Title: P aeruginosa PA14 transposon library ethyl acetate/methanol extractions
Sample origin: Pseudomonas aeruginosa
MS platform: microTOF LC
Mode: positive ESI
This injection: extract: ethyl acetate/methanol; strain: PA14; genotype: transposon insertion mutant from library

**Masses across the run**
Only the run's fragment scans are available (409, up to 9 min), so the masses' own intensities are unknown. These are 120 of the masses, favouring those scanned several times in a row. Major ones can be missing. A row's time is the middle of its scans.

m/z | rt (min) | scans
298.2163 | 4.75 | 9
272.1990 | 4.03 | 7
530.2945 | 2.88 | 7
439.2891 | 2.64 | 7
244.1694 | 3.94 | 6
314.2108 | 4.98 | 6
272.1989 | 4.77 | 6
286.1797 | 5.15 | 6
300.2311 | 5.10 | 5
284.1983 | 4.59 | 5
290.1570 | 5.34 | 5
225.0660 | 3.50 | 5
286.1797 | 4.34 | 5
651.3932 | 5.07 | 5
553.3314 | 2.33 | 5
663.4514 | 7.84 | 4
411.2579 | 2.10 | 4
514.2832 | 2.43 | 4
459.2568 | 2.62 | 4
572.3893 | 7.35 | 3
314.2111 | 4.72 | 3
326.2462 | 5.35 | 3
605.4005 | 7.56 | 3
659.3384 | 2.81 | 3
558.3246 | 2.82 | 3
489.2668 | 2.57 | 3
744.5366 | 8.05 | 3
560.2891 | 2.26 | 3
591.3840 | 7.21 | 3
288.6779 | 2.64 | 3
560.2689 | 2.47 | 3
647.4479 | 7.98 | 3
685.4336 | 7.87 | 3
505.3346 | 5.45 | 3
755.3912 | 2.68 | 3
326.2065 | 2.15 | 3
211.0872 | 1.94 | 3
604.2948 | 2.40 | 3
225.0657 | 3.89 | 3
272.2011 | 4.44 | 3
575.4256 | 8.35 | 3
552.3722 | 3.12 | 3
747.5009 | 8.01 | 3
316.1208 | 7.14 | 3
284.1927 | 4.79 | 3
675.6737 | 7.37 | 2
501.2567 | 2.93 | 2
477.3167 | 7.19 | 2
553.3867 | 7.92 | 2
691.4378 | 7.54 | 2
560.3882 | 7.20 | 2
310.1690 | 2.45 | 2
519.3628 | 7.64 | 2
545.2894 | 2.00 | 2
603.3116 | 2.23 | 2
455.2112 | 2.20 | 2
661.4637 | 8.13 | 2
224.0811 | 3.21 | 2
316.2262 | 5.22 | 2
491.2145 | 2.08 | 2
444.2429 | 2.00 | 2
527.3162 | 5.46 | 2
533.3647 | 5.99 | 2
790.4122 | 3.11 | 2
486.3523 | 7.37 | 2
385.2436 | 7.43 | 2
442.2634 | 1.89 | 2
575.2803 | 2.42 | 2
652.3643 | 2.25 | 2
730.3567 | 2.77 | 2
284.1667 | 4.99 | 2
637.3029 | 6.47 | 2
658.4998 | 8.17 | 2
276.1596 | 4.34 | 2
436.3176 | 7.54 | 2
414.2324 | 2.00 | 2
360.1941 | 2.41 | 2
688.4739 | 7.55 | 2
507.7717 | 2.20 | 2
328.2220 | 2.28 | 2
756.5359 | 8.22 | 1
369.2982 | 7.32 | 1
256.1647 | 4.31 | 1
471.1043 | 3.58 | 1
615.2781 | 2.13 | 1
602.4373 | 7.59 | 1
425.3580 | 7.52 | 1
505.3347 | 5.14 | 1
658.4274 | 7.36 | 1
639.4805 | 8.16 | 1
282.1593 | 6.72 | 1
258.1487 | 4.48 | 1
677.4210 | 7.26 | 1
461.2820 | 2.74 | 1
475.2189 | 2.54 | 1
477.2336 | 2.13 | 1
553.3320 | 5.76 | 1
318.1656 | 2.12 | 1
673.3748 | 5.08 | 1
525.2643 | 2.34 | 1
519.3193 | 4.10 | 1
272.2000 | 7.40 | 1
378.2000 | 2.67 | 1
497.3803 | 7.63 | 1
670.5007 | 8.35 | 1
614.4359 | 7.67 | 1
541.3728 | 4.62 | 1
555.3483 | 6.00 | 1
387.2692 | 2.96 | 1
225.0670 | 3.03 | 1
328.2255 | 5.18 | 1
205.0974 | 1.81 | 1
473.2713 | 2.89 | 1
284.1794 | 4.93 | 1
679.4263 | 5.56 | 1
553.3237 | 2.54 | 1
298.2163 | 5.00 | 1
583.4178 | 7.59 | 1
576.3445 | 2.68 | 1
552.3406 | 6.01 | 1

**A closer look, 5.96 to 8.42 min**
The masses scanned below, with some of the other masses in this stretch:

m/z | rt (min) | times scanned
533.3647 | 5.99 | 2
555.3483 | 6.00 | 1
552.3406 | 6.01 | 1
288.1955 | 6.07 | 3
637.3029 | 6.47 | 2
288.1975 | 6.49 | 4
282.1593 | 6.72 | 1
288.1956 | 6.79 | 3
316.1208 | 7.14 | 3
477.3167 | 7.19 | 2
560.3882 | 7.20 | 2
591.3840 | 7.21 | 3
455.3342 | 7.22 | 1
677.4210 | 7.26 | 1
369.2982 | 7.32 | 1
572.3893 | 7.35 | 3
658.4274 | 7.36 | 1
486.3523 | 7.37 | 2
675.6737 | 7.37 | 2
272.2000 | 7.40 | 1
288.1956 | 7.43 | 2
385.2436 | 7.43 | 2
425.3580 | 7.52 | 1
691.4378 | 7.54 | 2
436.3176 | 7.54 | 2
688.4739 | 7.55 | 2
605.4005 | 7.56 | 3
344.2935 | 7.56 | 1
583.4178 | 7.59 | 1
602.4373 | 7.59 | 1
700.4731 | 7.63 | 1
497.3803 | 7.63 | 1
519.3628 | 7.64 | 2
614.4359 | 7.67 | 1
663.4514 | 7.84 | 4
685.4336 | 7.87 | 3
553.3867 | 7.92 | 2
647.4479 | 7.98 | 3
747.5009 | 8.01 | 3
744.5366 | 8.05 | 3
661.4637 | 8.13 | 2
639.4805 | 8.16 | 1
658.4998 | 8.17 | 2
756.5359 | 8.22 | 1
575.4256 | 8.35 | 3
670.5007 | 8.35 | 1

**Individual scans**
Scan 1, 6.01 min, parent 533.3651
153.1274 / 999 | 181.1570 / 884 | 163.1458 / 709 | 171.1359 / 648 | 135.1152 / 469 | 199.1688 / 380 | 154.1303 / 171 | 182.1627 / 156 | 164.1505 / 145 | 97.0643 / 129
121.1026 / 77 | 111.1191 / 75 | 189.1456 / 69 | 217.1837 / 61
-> [M+H]+ of C28H52O9; a weak lead is CCCCCCCCCC(CC(=O)OC(CCCCCCC)CC(=O)O)OC1OC(C)C(O)C(O)C1O or something close to it.
Possible structures for C28H52O9 [M+H]+ (probability):
- CCCCCCCCCC(CC(=O)OC(CCCCCCC)CC(=O)O)OC1OC(C)C(O)C(O)C1O 26%
- CCCCCCCCCC(CC(=O)O)OC(=O)CC(CCCCCCC)OC1OC(C)C(O)C(O)C1O 18%
- something else 56%
Peak assignments:
- 199.1688 C12H23O2+
- 181.1570 C12H21O+
- 171.1359 C10H19O2+
- 153.1274 C10H17O+
- 135.1152 C10H15+
- 121.1026 C9H13+
- 97.0643 C6H9O+

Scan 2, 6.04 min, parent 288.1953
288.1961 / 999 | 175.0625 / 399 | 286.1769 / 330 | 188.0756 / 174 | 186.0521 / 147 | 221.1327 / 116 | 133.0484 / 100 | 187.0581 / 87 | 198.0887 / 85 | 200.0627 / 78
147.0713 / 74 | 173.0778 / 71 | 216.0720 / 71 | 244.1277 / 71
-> Ion formula probably C18H26NO2+. A better scan would help confirm this.

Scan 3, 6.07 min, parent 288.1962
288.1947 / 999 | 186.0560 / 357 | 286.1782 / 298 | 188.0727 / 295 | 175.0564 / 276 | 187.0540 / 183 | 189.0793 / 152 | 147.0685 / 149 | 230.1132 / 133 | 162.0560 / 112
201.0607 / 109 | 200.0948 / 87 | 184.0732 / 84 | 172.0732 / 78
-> Ion formula probably C18H26NO2+. A better scan would help confirm this.

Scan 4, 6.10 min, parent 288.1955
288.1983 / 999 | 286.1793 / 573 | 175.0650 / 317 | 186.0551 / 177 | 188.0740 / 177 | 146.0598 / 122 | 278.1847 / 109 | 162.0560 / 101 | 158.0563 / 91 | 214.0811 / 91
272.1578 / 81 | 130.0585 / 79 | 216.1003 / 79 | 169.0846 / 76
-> Ion formula probably C18H26NO2+.

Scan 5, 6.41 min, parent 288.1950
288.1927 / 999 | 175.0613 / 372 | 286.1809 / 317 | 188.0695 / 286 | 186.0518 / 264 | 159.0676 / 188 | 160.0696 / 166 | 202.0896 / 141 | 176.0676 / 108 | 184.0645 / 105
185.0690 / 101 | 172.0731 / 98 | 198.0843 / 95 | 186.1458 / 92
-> Ion formula probably C18H26NO2+.

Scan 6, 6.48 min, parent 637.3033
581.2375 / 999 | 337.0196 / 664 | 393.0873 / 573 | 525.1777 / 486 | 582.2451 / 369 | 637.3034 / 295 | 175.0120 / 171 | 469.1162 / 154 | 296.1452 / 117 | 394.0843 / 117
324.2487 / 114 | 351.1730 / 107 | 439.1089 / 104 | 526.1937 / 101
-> Ion formula probably C33H51O8P2+.
Possible structures for C33H50O8P2 [M+H]+ (probability):
- CC(C)(C)c1ccc(OP2(=O)OCC3(CO2)COP(=O)(Oc2ccc(C(C)(C)C)cc2C(C)(C)C)OC3)c(C(C)(C)C)c1 47%
- something else 53%
Peak assignments:
- 637.3034 precursor
- 581.2375 C29H43O8P2+ (loss of C4H8)
- 525.1777 C25H35O8P2+
- 469.1162 C21H27O8P2+
- 439.1089 C20H25O7P2+
- 393.0873 C15H23O8P2+

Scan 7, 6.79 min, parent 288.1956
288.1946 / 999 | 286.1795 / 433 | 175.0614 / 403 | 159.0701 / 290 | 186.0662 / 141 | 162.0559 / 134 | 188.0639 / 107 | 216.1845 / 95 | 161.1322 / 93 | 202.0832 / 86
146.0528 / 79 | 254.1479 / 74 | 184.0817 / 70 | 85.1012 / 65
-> Ion formula probably C18H26NO2+.

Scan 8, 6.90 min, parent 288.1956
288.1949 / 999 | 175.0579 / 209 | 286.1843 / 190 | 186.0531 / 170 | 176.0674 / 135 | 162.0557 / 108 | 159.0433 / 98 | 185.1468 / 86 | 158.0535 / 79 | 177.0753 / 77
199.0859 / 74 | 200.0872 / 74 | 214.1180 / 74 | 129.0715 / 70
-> Ion formula probably C18H26NO2+.

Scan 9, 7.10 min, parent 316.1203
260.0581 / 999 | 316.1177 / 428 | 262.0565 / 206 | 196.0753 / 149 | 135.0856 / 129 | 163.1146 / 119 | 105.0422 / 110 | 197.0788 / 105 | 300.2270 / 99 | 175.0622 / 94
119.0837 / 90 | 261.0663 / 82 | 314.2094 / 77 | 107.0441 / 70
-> [M+H]+ of C17H18ClN3O; best candidate, uncertain: Bumetrizole, Cc1cc(-n2nc3ccc(Cl)cc3n2)c(O)c(C(C)(C)C)c1.
Possible structures for C17H18ClN3O [M+H]+ (probability):
- Bumetrizole, Cc1cc(-n2nc3ccc(Cl)cc3n2)c(O)c(C(C)(C)C)c1 56%
- something else 44%
Peak assignments:
- 316.1177 precursor
- 260.0581 C13H11ClN3O+ (loss of C4H8)
- 196.0753 C13H10NO+
- 175.0622 C7H12ClN2O+
- 119.0837 C9H11+

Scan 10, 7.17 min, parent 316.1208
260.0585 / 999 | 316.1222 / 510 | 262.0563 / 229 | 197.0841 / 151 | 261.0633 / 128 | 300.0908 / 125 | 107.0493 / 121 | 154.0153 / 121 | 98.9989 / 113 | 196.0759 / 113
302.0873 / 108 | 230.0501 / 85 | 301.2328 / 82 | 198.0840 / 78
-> [M+H]+ of C17H18ClN3O, probably Bumetrizole, Cc1cc(-n2nc3ccc(Cl)cc3n2)c(O)c(C(C)(C)C)c1. Class: Azoles.
Possible structures for C17H18ClN3O [M+H]+ (probability):
- Bumetrizole, Cc1cc(-n2nc3ccc(Cl)cc3n2)c(O)c(C(C)(C)C)c1 84%
- something else 16%
Peak assignments:
- 316.1222 precursor
- 300.0908 C16H15ClN3O+ (loss of CH4)
- 260.0585 C13H11ClN3O+ (loss of C4H8)
- 230.0501 C12H9ClN3+ (loss of C5H10O)
- 197.0841 C10H14ClN2+
- 196.0759 C13H10NO+
- 154.0153 C6H5ClN3+
- 107.0493 C7H7O+
- 98.9989 C5H4Cl+

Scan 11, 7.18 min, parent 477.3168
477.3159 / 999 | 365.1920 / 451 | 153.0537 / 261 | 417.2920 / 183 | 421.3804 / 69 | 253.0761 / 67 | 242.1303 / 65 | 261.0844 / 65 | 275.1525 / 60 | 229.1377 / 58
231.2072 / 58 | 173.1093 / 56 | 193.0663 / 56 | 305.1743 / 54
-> Likely formula C26H46O6 ([M+Na]+, ion C26H46NaO6+). A better scan would help confirm this.
Peak assignments:
- 477.3159 precursor
- 365.1920 C18H30NaO6+
- 305.1743 C16H26NaO4+

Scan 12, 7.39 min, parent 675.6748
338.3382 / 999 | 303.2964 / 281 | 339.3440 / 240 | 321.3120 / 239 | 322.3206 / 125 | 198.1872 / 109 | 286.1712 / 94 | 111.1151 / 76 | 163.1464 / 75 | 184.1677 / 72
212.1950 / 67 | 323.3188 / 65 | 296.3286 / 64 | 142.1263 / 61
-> Ion formula probably C44H87N2O2+. A better scan would help confirm this.
Peak assignments:
- 338.3382 C22H44NO+
- 321.3120 C22H41O+
- 296.3286 C20H42N+
- 198.1872 C12H24NO+
- 184.1677 C11H22NO+
- 163.1464 C12H19+
- 111.1151 C8H15+

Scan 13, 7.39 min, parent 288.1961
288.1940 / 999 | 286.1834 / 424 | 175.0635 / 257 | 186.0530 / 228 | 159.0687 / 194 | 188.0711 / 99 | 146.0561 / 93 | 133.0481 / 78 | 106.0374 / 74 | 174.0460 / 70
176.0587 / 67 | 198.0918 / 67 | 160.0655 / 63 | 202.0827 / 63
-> Ion formula probably C18H26NO2+. A better scan would help confirm this.

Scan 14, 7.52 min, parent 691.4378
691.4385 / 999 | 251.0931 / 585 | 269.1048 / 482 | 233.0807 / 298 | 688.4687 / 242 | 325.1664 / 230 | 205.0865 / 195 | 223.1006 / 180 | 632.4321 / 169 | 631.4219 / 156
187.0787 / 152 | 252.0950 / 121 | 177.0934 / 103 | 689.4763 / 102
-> Ion formula probably C37H64NaO10+.
Peak assignments:
- 691.4385 precursor
- 325.1664 C17H25O6+
- 269.1048 C13H17O6+
- 251.0931 C13H15O5+
- 205.0865 C12H13O3+

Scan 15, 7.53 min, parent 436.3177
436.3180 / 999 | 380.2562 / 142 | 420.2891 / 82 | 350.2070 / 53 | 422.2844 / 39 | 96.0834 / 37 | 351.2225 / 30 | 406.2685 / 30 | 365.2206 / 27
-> Ion formula probably C24H42N3O4+.
Peak assignments:
- 436.3180 precursor
- 420.2891 C23H38N3O4+ (loss of CH4)
- 406.2685 C22H36N3O4+ (loss of C2H6)
- 380.2562 C20H34N3O4+ (loss of C4H8)
- 350.2070 C18H28N3O4+ (loss of C6H14)

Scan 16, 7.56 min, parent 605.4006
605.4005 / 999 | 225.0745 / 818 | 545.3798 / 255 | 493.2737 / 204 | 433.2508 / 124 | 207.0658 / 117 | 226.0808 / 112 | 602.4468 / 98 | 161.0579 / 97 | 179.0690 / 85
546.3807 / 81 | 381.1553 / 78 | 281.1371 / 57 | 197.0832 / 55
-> Ion formula probably C33H58NaO8+.
Peak assignments:
- 605.4005 precursor
- 545.3798 C31H54NaO6+ (loss of C2H4O2)
- 493.2737 C25H42NaO8+
- 433.2508 C23H38NaO6+
- 381.1553 C17H26NaO8+
- 207.0658 C11H11O4+

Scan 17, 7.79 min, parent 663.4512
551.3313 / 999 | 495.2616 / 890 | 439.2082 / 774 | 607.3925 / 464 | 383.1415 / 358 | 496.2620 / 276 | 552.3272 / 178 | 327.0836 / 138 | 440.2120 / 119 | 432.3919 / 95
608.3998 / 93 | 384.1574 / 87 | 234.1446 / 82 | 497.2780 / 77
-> [M+H]+ of C42H63O4P, probably Tris(2,4-di-tert-butylphenyl)phosphate, CC(C)(C)c1ccc(OP(=O)(Oc2ccc(C(C)(C)C)cc2C(C)(C)C)Oc2ccc(C(C)(C)C)cc2C(C)(C)C)c(C(C)(C)C)c1. Class: Organic phosphoric acids and derivatives.
Possible structures for C42H63O4P [M+H]+ (probability):
- Tris(2,4-di-tert-butylphenyl)phosphate, CC(C)(C)c1ccc(OP(=O)(Oc2ccc(C(C)(C)C)cc2C(C)(C)C)Oc2ccc(C(C)(C)C)cc2C(C)(C)C)c(C(C)(C)C)c1 83%
- something else 17%
Peak assignments:
- 607.3925 C38H56O4P+ (loss of C4H8)
- 551.3313 C34H48O4P+
- 497.2780 C30H42O4P+
- 495.2616 C30H40O4P+
- 439.2082 C26H32O4P+
- 383.1415 C22H24O4P+

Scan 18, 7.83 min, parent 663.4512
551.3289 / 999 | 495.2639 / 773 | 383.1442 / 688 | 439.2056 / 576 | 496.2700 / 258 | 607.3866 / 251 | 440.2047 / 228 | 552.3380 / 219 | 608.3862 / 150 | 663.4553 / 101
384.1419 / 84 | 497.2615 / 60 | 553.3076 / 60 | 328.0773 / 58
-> [M+H]+ of C42H63O4P, probably Tris(2,4-di-tert-butylphenyl)phosphate, CC(C)(C)c1ccc(OP(=O)(Oc2ccc(C(C)(C)C)cc2C(C)(C)C)Oc2ccc(C(C)(C)C)cc2C(C)(C)C)c(C(C)(C)C)c1. Class: Organic phosphoric acids and derivatives.
Possible structures for C42H63O4P [M+H]+ (probability):
- Tris(2,4-di-tert-butylphenyl)phosphate, CC(C)(C)c1ccc(OP(=O)(Oc2ccc(C(C)(C)C)cc2C(C)(C)C)Oc2ccc(C(C)(C)C)cc2C(C)(C)C)c(C(C)(C)C)c1 83%
- something else 17%
Peak assignments:
- 663.4553 precursor
- 607.3866 C38H56O4P+ (loss of C4H8)
- 551.3289 C34H48O4P+
- 495.2639 C30H40O4P+
- 439.2056 C26H32O4P+
- 383.1442 C22H24O4P+

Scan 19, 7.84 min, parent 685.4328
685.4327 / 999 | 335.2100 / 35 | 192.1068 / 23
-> Appears at about the same time as scan 17, and together they fit one molecule, C42H63O4P, as [M+H]+ there and [M+Na]+ here. [M+Na]+ of C42H63O4P, probably Tris(2,4-di-tert-butylphenyl)phosphate, CC(C)(C)c1ccc(OP(=O)(Oc2ccc(C(C)(C)C)cc2C(C)(C)C)Oc2ccc(C(C)(C)C)cc2C(C)(C)C)c(C(C)(C)C)c1. Another ion of the same compound would help confirm this.

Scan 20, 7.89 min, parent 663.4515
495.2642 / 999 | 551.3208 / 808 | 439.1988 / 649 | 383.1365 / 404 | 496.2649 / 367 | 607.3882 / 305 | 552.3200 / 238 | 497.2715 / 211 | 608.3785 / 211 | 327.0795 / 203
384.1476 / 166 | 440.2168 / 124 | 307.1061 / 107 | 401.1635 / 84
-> [M+H]+ of C42H63O4P; best candidate, uncertain: Tris(2,4-di-tert-butylphenyl)phosphate, CC(C)(C)c1ccc(OP(=O)(Oc2ccc(C(C)(C)C)cc2C(C)(C)C)Oc2ccc(C(C)(C)C)cc2C(C)(C)C)c(C(C)(C)C)c1. Class: Organic phosphoric acids and derivatives.
Possible structures for C42H63O4P [M+H]+ (probability):
- Tris(2,4-di-tert-butylphenyl)phosphate, CC(C)(C)c1ccc(OP(=O)(Oc2ccc(C(C)(C)C)cc2C(C)(C)C)Oc2ccc(C(C)(C)C)cc2C(C)(C)C)c(C(C)(C)C)c1 60%
- something else 40%
Peak assignments:
- 607.3882 C38H56O4P+ (loss of C4H8)
- 495.2642 C30H40O4P+
- 439.1988 C26H32O4P+
- 383.1365 C22H24O4P+
- 307.1061 C16H20O4P+

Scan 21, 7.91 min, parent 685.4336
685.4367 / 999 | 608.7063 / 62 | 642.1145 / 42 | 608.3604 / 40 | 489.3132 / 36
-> Comes out with scan 17, and the two masses fit one molecule, C42H63O4P, as [M+H]+ there and [M+Na]+ here. So this ion is probably C42H63NaO4P+.

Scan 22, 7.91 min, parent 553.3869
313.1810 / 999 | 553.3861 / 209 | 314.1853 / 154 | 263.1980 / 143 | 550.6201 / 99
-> Ion formula probably C30H58NaO5S+. A better scan would help confirm this.
Possible structures for C30H58O5S [M+Na]+ (probability):
- Didodecyl 3,3'-sulphinylbispropionate, CCCCCCCCCCCCOC(=O)CC[S+]([O-])CCC(=O)OCCCCCCCCCCCC 24%
- something else 76%

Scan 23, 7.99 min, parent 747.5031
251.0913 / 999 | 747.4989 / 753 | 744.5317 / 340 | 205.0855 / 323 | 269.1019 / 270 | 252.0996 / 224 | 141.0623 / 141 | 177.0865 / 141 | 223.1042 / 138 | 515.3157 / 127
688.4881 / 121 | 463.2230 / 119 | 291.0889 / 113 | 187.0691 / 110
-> Ion formula probably C43H71O10+. A better scan would help confirm this.
Peak assignments:
- 747.4989 precursor
- 515.3157 C27H47O9+
- 291.0889 C15H15O6+
- 269.1019 C13H17O6+
- 251.0913 C13H15O5+
- 205.0855 C12H13O3+

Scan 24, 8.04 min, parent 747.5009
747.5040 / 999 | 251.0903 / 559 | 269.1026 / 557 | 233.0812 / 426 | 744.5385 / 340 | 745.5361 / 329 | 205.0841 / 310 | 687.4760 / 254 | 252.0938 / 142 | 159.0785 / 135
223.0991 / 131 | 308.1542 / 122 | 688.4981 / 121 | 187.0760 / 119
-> Ion formula probably C43H71O10+. A better scan would help confirm this.
Peak assignments:
- 747.5040 precursor
- 687.4760 C41H67O8+ (loss of C2H4O2)
- 269.1026 C13H17O6+
- 251.0903 C13H15O5+
- 233.0812 C13H13O4+
- 205.0841 C12H13O3+
- 187.0760 C12H11O2+
- 159.0785 C11H11O+

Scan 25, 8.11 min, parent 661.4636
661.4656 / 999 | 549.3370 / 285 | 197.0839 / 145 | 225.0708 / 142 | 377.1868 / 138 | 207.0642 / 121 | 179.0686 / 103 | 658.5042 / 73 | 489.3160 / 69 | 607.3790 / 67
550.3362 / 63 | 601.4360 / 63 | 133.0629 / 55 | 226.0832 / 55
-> Ion formula probably C37H66NaO8+.
Peak assignments:
- 661.4656 precursor
- 549.3370 C29H50NaO8+
- 489.3160 C27H46NaO6+

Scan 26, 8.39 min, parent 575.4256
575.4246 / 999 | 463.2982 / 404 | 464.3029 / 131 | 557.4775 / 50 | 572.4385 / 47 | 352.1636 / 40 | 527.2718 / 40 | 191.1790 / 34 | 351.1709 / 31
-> Ion formula probably C33H60NaO6+. A better scan would help confirm this.
Possible structures for C33H60O6 [M+Na]+ (probability):
- tris(2-ethylhexyl) cyclohexane-1,2,4-tricarboxylate, CCCCC(CC)COC(=O)C1CCC(C(=O)OCC(CC)CCCC)C(C(=O)OCC(CC)CCCC)C1 19%
- tris(2-ethylhexyl) cyclohexane-1,3,5-tricarboxylate, CCCCC(CC)COC(=O)C1CC(C(=O)OCC(CC)CCCC)CC(C(=O)OCC(CC)CCCC)C1 6%
- something else 75%
Peak assignments:
- 575.4246 precursor
- 463.2982 C25H44NaO6+

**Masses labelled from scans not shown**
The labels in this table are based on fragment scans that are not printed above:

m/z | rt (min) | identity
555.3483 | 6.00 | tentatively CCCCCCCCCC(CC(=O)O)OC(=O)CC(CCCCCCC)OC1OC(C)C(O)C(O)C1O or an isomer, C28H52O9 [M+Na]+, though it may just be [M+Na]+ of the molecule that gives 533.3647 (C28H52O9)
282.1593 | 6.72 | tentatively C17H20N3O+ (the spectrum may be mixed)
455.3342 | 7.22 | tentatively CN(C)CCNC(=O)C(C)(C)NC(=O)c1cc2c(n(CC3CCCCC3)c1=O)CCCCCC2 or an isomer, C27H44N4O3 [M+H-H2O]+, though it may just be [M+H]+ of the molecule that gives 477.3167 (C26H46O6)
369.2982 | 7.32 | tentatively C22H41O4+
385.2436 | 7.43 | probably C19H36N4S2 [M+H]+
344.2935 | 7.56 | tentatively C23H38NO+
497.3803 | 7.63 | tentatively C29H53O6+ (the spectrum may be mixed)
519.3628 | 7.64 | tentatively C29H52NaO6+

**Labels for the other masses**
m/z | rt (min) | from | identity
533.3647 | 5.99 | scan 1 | tentatively CCCCCCCCCC(CC(=O)OC(CCCCCCC)CC(=O)O)OC1OC(C)C(O)C(O)C1O or an isomer, C28H52O9 [M+H]+
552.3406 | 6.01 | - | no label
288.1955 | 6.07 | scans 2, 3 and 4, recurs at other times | tentatively C18H26NO2+ (perhaps background, or a peak's tail)
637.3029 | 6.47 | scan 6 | tentatively C33H51O8P2+
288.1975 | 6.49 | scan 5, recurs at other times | tentatively C18H26NO2+ (perhaps background, or a peak's tail)
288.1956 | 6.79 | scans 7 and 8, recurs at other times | tentatively C18H26NO2+ (perhaps background, or a peak's tail)
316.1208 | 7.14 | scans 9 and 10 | likely Bumetrizole, C17H18ClN3O [M+H]+, usually a lab contaminant
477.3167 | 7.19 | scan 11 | probably C26H46O6 [M+Na]+
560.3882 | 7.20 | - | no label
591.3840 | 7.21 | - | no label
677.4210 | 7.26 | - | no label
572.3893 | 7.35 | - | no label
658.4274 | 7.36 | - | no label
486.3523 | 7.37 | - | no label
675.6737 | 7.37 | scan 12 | tentatively C44H87N2O2+
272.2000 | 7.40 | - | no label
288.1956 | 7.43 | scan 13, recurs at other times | tentatively C18H26NO2+ (perhaps background, or a peak's tail)
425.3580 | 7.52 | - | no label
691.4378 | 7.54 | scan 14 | tentatively C37H64NaO10+
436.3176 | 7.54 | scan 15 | tentatively C24H42N3O4+
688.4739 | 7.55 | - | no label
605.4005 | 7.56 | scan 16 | tentatively C33H58NaO8+
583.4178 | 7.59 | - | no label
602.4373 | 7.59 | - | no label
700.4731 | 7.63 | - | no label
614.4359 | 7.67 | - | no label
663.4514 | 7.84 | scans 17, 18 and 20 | likely Tris(2,4-di-tert-butylphenyl)phosphate, C42H63O4P [M+H]+, usually a lab contaminant
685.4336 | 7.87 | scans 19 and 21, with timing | probably [M+Na]+ of the molecule that gives 663.4514 (likely Tris(2,4-di-tert-butylphenyl)phosphate), usually a lab contaminant
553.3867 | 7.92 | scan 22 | tentatively C30H58NaO5S+
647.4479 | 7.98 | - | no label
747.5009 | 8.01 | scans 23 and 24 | tentatively C43H71O10+
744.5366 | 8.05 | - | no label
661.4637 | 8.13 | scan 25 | tentatively C37H66NaO8+
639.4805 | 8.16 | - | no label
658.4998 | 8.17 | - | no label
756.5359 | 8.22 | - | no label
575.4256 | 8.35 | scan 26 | tentatively C33H60NaO6+
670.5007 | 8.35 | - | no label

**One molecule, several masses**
- At 7.84 min, 2 masses probably come from one molecule, likely Tris(2,4-di-tert-butylphenyl)phosphate (C42H63O4P), usually a lab contaminant: 663.4514 [M+H]+ and 685.4336 [M+Na]+.